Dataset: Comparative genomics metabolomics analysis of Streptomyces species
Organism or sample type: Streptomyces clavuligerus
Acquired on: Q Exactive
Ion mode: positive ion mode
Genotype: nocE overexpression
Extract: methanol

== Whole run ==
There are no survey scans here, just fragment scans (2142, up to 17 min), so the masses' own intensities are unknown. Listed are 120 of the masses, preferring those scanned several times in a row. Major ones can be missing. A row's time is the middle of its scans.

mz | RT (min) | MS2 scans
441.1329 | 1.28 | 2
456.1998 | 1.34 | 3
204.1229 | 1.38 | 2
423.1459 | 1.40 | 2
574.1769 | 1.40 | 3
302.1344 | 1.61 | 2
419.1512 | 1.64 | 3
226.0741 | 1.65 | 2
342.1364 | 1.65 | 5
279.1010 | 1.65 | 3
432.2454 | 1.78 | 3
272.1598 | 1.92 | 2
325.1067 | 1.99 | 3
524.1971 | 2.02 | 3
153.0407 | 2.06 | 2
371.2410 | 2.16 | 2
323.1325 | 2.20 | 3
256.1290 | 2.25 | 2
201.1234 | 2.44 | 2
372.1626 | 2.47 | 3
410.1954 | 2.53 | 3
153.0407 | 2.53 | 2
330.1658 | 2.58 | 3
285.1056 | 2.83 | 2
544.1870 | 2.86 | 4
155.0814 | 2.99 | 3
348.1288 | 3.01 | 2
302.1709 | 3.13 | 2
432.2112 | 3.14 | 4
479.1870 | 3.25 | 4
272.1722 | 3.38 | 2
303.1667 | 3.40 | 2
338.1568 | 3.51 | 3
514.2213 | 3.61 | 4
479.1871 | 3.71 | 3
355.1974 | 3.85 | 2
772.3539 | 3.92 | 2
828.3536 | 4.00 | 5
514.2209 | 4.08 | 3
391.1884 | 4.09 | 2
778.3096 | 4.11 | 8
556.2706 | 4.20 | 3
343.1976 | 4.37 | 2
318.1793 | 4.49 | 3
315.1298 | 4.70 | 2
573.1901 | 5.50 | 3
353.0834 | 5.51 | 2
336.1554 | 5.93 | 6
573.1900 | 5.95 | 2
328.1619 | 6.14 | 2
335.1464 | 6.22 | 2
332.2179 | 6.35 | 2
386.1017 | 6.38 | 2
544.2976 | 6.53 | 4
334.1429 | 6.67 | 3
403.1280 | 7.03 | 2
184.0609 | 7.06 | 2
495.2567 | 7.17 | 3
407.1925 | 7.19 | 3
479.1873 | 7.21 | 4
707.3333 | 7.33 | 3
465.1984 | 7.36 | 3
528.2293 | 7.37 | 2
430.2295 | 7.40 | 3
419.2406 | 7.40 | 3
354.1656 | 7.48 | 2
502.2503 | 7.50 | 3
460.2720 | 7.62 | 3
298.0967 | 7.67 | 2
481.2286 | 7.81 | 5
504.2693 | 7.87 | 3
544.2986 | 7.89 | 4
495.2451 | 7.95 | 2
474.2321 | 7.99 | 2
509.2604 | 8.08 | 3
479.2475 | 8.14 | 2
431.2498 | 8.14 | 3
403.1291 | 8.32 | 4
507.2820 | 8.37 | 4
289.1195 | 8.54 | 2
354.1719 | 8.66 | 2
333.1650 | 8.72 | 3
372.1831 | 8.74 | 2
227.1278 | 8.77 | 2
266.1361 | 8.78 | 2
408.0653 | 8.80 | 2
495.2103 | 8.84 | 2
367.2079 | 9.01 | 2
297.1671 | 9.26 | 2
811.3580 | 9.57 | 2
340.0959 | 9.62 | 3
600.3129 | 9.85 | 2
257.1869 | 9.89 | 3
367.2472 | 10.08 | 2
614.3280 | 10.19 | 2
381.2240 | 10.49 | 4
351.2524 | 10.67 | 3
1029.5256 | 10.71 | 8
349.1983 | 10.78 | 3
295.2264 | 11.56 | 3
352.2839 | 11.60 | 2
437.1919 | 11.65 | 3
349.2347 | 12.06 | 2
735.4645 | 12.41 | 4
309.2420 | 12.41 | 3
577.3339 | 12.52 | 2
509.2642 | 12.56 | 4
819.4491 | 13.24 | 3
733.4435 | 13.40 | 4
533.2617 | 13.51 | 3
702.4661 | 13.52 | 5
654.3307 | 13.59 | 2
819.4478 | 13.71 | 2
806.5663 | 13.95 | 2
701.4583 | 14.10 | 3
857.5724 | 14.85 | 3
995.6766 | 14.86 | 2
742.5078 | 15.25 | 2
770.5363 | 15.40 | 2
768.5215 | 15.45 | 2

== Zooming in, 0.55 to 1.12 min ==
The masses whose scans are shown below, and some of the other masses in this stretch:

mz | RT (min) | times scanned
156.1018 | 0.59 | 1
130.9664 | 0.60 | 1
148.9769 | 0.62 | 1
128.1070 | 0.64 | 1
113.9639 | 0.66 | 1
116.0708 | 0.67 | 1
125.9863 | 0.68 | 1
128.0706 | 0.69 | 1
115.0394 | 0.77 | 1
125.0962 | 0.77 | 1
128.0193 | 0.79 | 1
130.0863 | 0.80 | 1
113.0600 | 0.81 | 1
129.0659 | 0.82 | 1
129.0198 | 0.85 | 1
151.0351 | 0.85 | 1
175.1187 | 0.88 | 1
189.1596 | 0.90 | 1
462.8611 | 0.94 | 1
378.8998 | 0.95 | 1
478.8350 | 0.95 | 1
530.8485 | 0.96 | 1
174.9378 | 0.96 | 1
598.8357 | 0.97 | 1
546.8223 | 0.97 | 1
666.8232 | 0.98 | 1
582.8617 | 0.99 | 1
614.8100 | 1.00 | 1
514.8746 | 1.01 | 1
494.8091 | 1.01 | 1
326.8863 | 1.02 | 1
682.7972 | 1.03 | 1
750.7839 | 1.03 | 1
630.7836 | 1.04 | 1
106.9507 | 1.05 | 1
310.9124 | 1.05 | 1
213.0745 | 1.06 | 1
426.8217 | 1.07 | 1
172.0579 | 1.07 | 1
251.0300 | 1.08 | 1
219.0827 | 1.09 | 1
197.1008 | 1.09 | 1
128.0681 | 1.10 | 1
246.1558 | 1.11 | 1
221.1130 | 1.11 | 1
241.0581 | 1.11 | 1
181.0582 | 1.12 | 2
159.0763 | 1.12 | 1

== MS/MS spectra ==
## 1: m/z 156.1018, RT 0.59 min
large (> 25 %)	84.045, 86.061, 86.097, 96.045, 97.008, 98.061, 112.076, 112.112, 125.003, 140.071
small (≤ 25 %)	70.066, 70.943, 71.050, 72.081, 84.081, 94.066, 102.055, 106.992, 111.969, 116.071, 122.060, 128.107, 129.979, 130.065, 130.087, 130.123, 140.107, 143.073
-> The ion is C8H14NO2+.
Peaks: 140.071: C7H10NO2+ (loss of CH4); 130.087: C6H12NO2+ (loss of C2H2); 128.107: C7H14NO+ (loss of CO); 122.060: C7H8NO+; 116.071: C5H10NO2+ (loss of C3H4); 112.112: C7H14N+ (loss of CO2); 112.076: C6H10NO+ (loss of C2H4O); 102.055: C4H8NO2+ (loss of C4H6); 98.061: C5H8NO+ (loss of C3H6O); 96.045: C5H6NO+ (loss of C3H8O); 94.066: C6H8N+ (loss of C2H6O2); 86.097: C5H12N+ (loss of C3H2O2); 86.061: C4H8NO+ (loss of C4H6O); 84.081: C5H10N+ (loss of C3H4O2); 84.045: C4H6NO+ (loss of C4H8O); 72.081: C4H10N+ (loss of C4H4O2); 71.050: C4H7O+ (loss of C4H7NO); 70.066: C4H8N+ (loss of C4H6O2)

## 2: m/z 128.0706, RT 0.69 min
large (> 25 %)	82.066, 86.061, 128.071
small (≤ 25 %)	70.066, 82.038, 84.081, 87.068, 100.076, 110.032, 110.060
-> The ion is C6H10NO2+.
Peaks: 128.071: precursor; 110.060: C6H8NO+ (loss of H2O); 100.076: C5H10NO+ (loss of CO); 86.061: C4H8NO+ (loss of C2H2O); 84.081: C5H10N+ (loss of CO2); 82.066: C5H8N+ (loss of CH2O2); 70.066: C4H8N+ (loss of C2H2O2)

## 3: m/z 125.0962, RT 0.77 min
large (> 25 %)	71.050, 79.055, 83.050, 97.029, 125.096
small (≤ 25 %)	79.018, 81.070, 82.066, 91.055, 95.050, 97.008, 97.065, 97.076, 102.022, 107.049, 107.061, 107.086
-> The ion is C8H13O+.
Peaks: 125.096: precursor; 107.086: C8H11+ (loss of H2O); 97.065: C6H9O+ (loss of C2H4); 95.050: C6H7O+ (loss of C2H6); 91.055: C7H7+; 83.050: C5H7O+ (loss of C3H6); 81.070: C6H9+ (loss of C2H4O); 79.055: C6H7+ (loss of C2H6O); 71.050: C4H7O+ (loss of C4H6)

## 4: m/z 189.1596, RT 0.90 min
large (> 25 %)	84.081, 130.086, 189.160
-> The ion is C9H21N2O2+.
Peaks: 189.160: precursor; 130.086: C6H12NO2+ (loss of C3H9N); 84.081: C5H10N+

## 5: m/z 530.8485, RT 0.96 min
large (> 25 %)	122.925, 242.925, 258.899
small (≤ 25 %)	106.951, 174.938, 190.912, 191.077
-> Reads as inorganic or metal-containing ion.

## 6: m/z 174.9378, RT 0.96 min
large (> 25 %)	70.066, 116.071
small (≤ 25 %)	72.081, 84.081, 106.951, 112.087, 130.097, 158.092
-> Probably not a sample metabolite as such: salt cluster ion, C2H2O4Na2K+. A better scan would help confirm this.

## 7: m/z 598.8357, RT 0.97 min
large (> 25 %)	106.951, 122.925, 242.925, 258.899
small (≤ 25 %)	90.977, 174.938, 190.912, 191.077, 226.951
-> Reads as inorganic or metal-containing ion.

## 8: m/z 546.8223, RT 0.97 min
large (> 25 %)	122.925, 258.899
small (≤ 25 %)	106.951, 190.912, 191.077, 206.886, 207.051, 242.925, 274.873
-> Reads as inorganic or metal-containing ion.

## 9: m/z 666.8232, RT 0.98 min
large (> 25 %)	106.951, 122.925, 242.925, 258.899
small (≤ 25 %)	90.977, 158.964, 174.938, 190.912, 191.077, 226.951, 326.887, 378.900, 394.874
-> Reads as inorganic or metal-containing ion.

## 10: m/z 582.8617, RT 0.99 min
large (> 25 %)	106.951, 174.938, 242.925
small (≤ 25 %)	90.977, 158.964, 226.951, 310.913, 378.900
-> Reads as inorganic or metal-containing ion.

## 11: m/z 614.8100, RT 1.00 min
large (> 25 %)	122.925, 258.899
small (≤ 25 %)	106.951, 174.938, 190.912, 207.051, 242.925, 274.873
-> Reads as inorganic or metal-containing ion.

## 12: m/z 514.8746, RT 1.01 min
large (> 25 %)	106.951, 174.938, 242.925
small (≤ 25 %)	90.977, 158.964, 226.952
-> Reads as inorganic or metal-containing ion.

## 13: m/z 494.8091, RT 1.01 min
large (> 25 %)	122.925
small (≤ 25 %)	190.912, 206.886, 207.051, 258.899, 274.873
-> Reads as inorganic or metal-containing ion.

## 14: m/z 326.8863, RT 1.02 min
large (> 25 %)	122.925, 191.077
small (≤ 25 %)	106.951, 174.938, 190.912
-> Reads as inorganic or metal-containing ion.

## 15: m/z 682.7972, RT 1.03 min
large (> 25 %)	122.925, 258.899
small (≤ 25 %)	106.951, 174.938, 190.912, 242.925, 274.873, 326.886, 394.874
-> Reads as inorganic or metal-containing ion.

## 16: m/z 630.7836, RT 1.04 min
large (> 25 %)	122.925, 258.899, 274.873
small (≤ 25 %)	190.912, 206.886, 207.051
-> Reads as inorganic or metal-containing ion.

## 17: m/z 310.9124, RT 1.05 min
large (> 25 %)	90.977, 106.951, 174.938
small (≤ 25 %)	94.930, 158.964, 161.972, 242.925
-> Reads as inorganic or metal-containing ion.

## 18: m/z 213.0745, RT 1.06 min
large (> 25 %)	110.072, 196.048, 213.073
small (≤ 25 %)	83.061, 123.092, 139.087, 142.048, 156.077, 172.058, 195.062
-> Likely formula C6H14N4O2 ([M+K]+, ion C6H14KN4O2+). This ion alone may not settle the call.
Peaks: 213.073: precursor; 196.048: C6H11KN3O2+ (loss of NH3); 156.077: C6H10N3O2+; 110.072: C5H8N3+; 83.061: C4H7N2+

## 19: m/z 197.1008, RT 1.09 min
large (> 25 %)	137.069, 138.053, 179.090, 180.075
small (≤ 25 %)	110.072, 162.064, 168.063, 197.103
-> Appears at about the same time as scan 18, and together they fit one molecule, C6H14N4O2, as [M+K]+ there and [M+Na]+ here. Neutral formula C6H14N4O2 ([M+Na]+); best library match Arginine, SMILES N=C(N)NCCCC(N)C(=O)O.
Peaks: 197.103: precursor; 180.075: C6H11N3NaO2+ (loss of NH3); 179.090: C6H12N4NaO+ (loss of H2O); 138.053: C5H9NNaO2+ (loss of CH5N3); 137.069: C5H10N2NaO+ (loss of CH4N2O); 110.072: C5H8N3+

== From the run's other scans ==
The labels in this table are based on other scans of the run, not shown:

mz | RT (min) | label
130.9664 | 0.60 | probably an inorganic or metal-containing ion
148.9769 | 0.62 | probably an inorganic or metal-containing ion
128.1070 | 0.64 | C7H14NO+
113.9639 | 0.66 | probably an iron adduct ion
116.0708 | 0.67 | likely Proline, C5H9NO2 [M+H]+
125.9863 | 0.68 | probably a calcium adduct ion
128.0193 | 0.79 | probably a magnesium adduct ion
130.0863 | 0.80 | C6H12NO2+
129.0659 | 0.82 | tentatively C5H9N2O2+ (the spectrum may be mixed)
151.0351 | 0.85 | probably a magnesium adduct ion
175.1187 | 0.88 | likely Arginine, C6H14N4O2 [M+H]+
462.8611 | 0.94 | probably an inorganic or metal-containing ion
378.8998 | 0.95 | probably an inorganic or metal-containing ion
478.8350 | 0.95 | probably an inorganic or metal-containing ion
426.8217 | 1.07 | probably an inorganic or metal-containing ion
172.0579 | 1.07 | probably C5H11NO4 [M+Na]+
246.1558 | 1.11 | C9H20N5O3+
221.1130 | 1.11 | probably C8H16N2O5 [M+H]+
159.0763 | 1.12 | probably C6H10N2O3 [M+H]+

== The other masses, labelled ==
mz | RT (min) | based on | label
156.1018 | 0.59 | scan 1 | C8H14NO2+
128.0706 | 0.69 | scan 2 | C6H10NO2+
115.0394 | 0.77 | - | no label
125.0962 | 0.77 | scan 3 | C8H13O+
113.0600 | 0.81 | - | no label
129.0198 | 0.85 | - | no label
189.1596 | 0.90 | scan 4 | C9H21N2O2+
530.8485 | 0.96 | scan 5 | probably an inorganic or metal-containing ion
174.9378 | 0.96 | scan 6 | probably a salt cluster ion
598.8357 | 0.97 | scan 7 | probably an inorganic or metal-containing ion
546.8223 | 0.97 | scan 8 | probably an inorganic or metal-containing ion
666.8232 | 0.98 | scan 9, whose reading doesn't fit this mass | no label
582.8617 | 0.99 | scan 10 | probably an inorganic or metal-containing ion
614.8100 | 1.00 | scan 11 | probably an inorganic or metal-containing ion
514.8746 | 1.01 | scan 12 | probably an inorganic or metal-containing ion
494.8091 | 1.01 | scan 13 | probably an inorganic or metal-containing ion
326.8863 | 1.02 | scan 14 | probably an inorganic or metal-containing ion
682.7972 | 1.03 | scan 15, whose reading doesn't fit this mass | no label
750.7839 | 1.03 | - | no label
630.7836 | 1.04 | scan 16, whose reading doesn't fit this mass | no label
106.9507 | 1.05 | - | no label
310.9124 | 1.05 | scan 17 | probably an inorganic or metal-containing ion
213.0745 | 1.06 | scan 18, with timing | probably [M+K]+ of the molecule that gives 197.1008 (putatively Arginine)
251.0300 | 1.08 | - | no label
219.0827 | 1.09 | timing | probably [M+2Na-H]+ of the molecule that gives 197.1008 (putatively Arginine)
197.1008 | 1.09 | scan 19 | putatively Arginine, C6H14N4O2 [M+Na]+
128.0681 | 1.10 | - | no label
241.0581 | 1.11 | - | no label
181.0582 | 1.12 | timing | probably [M+Na]+ of the molecule that gives 159.0763 (C6H10N2O3)

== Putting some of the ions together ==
- At 1.09 min, 3 masses probably come from one molecule, putatively Arginine (C6H14N4O2): 197.1008 [M+Na]+, 213.0745 [M+K]+ and 219.0827 [M+2Na-H]+.
- At 1.12 min, 2 masses probably come from one molecule, C6H10N2O3: 159.0763 [M+H]+ and 181.0582 [M+Na]+.